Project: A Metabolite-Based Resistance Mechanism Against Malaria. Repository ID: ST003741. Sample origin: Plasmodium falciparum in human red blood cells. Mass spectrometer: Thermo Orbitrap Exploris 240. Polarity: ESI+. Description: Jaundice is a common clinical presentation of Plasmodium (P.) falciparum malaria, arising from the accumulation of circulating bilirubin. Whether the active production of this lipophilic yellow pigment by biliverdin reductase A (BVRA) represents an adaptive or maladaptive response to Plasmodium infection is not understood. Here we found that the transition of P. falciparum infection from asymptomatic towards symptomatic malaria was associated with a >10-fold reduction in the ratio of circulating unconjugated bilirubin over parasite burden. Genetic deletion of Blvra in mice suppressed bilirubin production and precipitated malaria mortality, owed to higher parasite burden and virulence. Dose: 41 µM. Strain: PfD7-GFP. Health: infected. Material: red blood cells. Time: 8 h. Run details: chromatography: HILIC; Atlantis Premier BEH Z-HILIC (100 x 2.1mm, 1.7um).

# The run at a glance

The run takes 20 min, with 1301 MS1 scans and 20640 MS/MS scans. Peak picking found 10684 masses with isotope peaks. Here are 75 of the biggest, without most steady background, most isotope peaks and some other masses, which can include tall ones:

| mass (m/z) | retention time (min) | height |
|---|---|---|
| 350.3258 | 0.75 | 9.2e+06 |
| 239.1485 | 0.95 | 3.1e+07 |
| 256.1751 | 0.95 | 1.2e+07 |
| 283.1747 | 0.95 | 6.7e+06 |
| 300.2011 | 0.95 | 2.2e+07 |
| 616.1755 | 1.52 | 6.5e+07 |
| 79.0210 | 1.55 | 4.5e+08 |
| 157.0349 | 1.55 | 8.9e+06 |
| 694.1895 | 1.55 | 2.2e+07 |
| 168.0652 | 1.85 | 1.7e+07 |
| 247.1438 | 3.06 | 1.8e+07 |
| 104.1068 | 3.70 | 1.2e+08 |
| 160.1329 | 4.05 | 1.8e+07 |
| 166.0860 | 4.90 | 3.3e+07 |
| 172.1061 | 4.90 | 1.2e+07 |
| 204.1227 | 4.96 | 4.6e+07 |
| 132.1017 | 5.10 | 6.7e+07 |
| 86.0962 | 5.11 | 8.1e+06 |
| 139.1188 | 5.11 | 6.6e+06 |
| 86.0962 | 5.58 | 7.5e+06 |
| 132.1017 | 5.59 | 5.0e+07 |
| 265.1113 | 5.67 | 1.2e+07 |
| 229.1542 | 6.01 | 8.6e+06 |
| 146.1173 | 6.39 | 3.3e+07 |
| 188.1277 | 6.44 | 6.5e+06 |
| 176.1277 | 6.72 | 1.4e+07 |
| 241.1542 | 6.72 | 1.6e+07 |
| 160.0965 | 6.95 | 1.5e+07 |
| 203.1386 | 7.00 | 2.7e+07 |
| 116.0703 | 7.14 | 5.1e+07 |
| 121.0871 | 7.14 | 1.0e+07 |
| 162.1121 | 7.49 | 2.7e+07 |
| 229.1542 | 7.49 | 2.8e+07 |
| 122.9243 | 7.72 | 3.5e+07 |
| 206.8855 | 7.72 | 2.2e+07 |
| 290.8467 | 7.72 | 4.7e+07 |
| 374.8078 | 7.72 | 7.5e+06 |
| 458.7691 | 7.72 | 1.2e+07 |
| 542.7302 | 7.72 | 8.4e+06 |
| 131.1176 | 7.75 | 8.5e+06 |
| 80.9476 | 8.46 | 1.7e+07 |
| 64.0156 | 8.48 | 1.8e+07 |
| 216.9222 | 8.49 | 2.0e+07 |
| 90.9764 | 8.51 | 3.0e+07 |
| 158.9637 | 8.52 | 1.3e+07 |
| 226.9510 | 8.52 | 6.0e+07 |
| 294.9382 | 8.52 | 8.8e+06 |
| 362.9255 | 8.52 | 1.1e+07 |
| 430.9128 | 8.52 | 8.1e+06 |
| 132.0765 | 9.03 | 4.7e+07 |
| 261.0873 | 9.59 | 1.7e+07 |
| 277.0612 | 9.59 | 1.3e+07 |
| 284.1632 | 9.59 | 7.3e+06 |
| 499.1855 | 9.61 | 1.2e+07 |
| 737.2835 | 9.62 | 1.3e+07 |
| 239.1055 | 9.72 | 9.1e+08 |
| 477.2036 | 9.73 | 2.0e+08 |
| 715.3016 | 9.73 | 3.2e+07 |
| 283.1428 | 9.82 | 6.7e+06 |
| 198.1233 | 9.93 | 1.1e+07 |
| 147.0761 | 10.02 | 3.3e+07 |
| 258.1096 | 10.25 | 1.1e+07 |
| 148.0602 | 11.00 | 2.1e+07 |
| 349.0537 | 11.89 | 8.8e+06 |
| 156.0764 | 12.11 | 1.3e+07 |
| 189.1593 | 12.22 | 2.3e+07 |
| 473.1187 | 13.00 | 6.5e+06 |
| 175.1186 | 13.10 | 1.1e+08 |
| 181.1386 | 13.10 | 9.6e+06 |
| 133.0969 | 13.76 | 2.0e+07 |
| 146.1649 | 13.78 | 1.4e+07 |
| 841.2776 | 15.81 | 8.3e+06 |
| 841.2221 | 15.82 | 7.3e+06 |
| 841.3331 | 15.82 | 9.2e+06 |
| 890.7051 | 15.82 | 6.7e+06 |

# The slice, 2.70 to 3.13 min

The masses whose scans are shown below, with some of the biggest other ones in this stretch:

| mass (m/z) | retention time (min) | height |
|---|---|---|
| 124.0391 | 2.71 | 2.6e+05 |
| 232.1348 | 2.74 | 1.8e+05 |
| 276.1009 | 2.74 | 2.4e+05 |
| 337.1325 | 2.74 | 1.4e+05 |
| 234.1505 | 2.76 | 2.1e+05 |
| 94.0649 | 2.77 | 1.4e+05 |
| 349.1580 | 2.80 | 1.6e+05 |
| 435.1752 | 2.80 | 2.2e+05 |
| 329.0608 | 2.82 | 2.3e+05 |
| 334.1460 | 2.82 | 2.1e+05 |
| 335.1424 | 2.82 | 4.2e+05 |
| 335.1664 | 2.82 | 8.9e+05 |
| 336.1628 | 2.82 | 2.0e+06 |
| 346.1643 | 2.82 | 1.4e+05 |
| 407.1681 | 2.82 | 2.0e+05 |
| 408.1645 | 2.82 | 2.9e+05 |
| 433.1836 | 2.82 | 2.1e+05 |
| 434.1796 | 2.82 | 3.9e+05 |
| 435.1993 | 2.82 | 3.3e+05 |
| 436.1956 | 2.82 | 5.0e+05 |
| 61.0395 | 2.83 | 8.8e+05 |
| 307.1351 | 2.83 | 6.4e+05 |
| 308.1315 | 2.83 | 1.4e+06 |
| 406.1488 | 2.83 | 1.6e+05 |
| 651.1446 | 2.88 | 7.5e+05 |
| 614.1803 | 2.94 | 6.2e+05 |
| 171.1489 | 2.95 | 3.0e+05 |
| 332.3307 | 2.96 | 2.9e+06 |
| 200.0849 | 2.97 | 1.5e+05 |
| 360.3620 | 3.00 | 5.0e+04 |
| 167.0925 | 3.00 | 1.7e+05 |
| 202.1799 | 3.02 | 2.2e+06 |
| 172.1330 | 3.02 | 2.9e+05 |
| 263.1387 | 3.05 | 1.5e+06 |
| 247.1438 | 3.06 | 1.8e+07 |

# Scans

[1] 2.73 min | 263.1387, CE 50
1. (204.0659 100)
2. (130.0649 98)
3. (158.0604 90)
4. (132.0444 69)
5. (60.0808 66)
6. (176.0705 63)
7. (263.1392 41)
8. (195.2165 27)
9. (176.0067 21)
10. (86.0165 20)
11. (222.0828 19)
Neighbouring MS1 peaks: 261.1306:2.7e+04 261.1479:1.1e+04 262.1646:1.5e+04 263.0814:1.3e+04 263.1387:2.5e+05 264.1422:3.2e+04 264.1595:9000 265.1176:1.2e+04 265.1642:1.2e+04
Ion formula C14H19N2O3+; adduct and structure open. (p = 1.00).
Annotated peaks: 60.0808: C3H10N+; 130.0649: C9H8N+; 132.0444: C8H6NO+; 158.0604: C10H8NO+; 176.0705: C10H10NO2+; 204.0659: C11H10NO3+; 263.1392: C14H19N2O3+ precursor

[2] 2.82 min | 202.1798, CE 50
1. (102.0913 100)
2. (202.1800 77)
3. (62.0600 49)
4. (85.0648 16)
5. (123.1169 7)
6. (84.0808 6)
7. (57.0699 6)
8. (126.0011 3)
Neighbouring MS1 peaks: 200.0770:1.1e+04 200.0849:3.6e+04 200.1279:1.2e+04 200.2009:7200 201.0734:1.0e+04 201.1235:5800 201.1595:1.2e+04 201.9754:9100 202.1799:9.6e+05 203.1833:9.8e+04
Level 2: 4-Hydroxy-1-(2-hydroxyethyl)-2,2,6,6-tetramethylpiperidine | C11H23NO2 | [M+H]+ | CC1(C)CC(O)CC(C)(C)N1CCO.
Annotated peaks: 57.0699: C4H9+; 62.0600: C2H8NO+; 84.0808: C5H10N+ tetrahydropyridinium (piperidine type); 85.0648: C5H9O+; 102.0913: C5H12NO+; 123.1169: C9H15+; 202.1800: C11H24NO2+ precursor

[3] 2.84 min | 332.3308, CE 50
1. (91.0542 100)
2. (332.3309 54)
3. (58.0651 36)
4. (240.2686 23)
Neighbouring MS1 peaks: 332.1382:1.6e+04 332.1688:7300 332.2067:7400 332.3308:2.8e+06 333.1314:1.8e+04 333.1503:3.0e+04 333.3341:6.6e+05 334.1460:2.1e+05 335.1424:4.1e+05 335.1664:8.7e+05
[M]+ of C23H42N: Benzyl-dimethyl-tetradecylammonium, CCCCCCCCCCCCCC[N+](C)(C)Cc1ccccc1, or an isomer much like it. (p = 0.97). Class: Benzene and substituted derivatives.
Annotated peaks: 58.0651: C3H8N+; 91.0542: C7H7+; 240.2686: C16H34N+; 332.3309: C23H42N+ precursor

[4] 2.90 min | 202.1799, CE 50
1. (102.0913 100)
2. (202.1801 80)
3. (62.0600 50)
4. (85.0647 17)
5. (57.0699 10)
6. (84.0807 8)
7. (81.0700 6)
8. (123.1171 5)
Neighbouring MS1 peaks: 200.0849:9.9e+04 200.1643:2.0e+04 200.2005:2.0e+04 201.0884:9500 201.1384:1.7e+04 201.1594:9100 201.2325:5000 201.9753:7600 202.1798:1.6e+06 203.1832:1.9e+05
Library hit: 4-Hydroxy-1-(2-hydroxyethyl)-2,2,6,6-tetramethylpiperidine; C11H23NO2; [M+H]+; CC1(C)CC(O)CC(C)(C)N1CCO.
Annotated peaks: 57.0699: C4H9+; 62.0600: C2H8NO+; 81.0700: C6H9+; 84.0807: C5H10N+ tetrahydropyridinium (piperidine type); 85.0647: C5H9O+; 102.0913: C5H12NO+; 123.1171: C9H15+; 202.1801: C11H24NO2+ precursor

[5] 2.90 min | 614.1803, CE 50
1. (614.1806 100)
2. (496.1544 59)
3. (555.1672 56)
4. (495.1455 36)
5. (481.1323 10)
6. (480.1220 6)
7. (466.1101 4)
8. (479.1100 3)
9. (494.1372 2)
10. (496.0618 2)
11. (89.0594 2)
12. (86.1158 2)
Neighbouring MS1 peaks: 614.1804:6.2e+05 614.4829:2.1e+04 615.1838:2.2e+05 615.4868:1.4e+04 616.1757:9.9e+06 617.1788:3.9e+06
No annotation.

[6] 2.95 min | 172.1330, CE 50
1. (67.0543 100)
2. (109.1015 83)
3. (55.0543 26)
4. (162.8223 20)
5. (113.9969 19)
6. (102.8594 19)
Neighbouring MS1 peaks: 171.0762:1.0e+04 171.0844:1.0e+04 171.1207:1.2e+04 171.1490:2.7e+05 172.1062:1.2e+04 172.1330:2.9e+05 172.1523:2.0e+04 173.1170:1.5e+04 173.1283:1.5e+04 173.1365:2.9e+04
Ion formula C9H18NO2+; adduct and structure open. (p = 1.00).
Annotated peaks: 55.0543: C4H7+; 67.0543: C5H7+; 109.1015: C8H13+

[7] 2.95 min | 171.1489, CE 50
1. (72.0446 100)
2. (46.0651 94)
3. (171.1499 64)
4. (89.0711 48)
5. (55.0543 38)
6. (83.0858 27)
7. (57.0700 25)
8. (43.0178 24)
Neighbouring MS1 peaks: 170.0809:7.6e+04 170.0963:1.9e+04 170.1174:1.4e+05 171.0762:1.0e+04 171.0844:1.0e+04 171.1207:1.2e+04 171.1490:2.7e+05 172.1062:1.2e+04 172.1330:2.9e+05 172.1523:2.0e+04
Best structure, with high confidence: 3-Cyclohexyl-1,1-dimethylurea, CN(C)C(=O)NC1CCCCC1 (C9H18N2O, [M+H]+). (p = 0.91).
Structure candidates for C9H18N2O [M+H]+, most likely first: 3-Cyclohexyl-1,1-dimethylurea, CN(C)C(=O)NC1CCCCC1: 0.91; other: 0.09
Annotated peaks: 43.0178: C2H3O+; 46.0651: C2H8N+; 55.0543: C4H7+; 57.0700: C4H9+; 72.0446: C3H6NO+; 83.0858: C6H11+ (*C1CCCCC1); 89.0711: C3H9N2O+; 171.1499: C9H19N2O+ precursor

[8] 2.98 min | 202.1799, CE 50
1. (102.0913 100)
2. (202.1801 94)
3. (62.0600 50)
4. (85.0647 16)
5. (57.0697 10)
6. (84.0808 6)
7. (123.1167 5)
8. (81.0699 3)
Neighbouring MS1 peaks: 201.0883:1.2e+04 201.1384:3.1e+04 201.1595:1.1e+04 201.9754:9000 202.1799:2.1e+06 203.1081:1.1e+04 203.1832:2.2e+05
[M+H]+ of 4-Hydroxy-1-(2-hydroxyethyl)-2,2,6,6-tetramethylpiperidine (C11H23NO2); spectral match. CC1(C)CC(O)CC(C)(C)N1CCO.
Annotated peaks: 57.0697: C4H9+; 62.0600: C2H8NO+; 81.0699: C6H9+; 84.0808: C5H10N+ tetrahydropyridinium (piperidine type); 85.0647: C5H9O+; 102.0913: C5H12NO+; 123.1167: C9H15+; 202.1801: C11H24NO2+ precursor

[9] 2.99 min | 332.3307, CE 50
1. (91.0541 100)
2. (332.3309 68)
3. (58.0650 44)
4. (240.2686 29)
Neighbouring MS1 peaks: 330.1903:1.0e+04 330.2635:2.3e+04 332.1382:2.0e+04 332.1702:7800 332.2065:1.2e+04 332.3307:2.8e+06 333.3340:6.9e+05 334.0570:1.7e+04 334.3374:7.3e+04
[M]+ of C23H42N: Benzyl-dimethyl-tetradecylammonium, CCCCCCCCCCCCCC[N+](C)(C)Cc1ccccc1, or an isomer much like it. (p = 0.97).
Annotated peaks: 58.0650: C3H8N+; 91.0541: C7H7+; 240.2686: C16H34N+; 332.3309: C23H42N+ precursor

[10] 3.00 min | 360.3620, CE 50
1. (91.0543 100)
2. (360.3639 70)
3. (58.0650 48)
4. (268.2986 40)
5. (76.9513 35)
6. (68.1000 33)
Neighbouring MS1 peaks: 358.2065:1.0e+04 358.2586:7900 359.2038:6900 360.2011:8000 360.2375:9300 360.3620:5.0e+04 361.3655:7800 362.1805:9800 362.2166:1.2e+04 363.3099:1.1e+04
Ion formula C25H46N+; adduct and structure open. (p = 1.00). Class: Benzene and substituted derivatives.
Annotated peaks: 58.0650: C3H8N+; 91.0543: C7H7+; 360.3639: C25H46N+ precursor

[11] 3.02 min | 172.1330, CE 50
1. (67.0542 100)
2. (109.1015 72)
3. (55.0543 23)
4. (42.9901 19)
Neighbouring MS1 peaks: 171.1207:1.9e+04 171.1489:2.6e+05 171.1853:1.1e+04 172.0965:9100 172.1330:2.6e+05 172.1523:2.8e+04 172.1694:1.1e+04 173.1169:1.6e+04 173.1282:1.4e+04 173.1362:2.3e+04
Ion formula C9H18NO2+; adduct and structure open. (p = 1.00).
Annotated peaks: 55.0543: C4H7+; 67.0542: C5H7+; 109.1015: C8H13+

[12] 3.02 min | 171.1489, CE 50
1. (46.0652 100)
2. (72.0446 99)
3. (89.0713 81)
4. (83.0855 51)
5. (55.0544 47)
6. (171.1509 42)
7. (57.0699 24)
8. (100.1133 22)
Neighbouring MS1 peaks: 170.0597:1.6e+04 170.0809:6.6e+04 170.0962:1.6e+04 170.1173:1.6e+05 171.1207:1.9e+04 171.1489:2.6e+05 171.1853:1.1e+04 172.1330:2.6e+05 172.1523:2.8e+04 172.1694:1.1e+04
Best structure, with high confidence: 3-Cyclohexyl-1,1-dimethylurea, CN(C)C(=O)NC1CCCCC1 (C9H18N2O, [M+H]+). (p = 0.92).
Structure candidates for C9H18N2O [M+H]+, most likely first: 3-Cyclohexyl-1,1-dimethylurea, CN(C)C(=O)NC1CCCCC1: 0.92; other: 0.08
Annotated peaks: 46.0652: C2H8N+; 55.0544: C4H7+; 57.0699: C4H9+; 72.0446: C3H6NO+; 83.0855: C6H11+ (*C1CCCCC1); 89.0713: C3H9N2O+; 171.1509: C9H19N2O+ precursor

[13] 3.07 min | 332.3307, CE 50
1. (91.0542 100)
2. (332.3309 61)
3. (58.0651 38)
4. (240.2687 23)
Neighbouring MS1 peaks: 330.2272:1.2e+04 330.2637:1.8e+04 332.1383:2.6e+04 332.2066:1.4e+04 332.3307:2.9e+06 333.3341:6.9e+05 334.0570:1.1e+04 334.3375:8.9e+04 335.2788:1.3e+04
[M]+ of C23H42N: Benzyl-dimethyl-tetradecylammonium, CCCCCCCCCCCCCC[N+](C)(C)Cc1ccccc1, or an isomer much like it. (p = 0.97).
Annotated peaks: 58.0651: C3H8N+; 91.0542: C7H7+; 240.2687: C16H34N+; 332.3309: C23H42N+ precursor

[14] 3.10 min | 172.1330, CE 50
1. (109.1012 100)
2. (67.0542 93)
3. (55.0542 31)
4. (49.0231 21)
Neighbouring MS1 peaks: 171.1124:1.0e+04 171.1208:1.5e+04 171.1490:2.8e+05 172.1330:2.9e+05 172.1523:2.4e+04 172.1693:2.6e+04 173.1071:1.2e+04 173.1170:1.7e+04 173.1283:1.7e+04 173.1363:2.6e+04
Ion formula C9H18NO2+; adduct and structure open. (p = 1.00).
Annotated peaks: 55.0542: C4H7+; 67.0542: C5H7+; 109.1012: C8H13+

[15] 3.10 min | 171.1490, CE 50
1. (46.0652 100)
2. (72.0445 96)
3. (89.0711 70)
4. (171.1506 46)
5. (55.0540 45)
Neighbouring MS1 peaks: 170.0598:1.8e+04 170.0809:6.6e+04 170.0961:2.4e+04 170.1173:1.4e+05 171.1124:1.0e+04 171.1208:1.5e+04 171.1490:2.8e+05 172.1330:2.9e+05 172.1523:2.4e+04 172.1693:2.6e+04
Likely formula C9H18N2O ([M+H]+, ion C9H19N2O+). (p = 0.99).
Structure candidates for C9H18N2O [M+H]+, most likely first: 3-Cyclohexyl-1,1-dimethylurea, CN(C)C(=O)NC1CCCCC1: 0.19; other: 0.81
Annotated peaks: 46.0652: C2H8N+; 55.0540: C4H7+; 72.0445: C3H6NO+; 89.0711: C3H9N2O+; 171.1506: C9H19N2O+ precursor

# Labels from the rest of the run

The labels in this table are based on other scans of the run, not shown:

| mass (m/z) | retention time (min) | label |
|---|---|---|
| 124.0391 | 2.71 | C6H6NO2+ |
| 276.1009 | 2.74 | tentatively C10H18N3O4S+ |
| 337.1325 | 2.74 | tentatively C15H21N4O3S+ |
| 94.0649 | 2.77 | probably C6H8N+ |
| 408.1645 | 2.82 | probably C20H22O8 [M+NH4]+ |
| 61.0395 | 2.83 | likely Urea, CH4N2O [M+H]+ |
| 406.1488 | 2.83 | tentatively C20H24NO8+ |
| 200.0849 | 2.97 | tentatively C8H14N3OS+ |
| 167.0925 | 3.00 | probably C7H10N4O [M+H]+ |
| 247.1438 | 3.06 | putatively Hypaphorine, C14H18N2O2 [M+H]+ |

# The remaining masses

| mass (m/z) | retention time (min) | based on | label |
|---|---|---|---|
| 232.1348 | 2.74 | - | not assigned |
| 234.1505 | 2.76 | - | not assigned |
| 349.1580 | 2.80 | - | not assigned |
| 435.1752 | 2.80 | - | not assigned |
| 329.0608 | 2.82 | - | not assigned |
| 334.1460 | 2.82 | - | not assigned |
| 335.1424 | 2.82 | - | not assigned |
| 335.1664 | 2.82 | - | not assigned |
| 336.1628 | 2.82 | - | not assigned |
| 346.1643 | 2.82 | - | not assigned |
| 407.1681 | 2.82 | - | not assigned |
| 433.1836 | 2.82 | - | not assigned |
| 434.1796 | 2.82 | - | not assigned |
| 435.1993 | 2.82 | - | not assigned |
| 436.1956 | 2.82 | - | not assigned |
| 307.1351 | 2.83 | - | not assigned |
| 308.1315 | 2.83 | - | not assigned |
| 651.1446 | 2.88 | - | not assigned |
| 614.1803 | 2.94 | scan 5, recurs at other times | not assigned (perhaps background, or a peak's tail) |
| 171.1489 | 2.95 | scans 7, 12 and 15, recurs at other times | 3-Cyclohexyl-1,1-dimethylurea, C9H18N2O [M+H]+ (perhaps background, or a peak's tail) |
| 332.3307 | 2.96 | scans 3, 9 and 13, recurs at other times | Benzyl-dimethyl-tetradecylammonium or an isomer, C23H42N [M]+, usually a lab contaminant (perhaps background, or a peak's tail) |
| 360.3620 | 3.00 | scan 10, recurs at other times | C25H46N+ (perhaps background, or a peak's tail) |
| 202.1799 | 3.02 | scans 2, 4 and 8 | putatively 4-Hydroxy-1-(2-hydroxyethyl)-2,2,6,6-tetramethylpiperidine, C11H23NO2 [M+H]+, usually a lab contaminant |
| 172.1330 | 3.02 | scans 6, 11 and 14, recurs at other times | C9H18NO2+ (perhaps background, or a peak's tail) |
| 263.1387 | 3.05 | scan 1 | C14H19N2O3+ |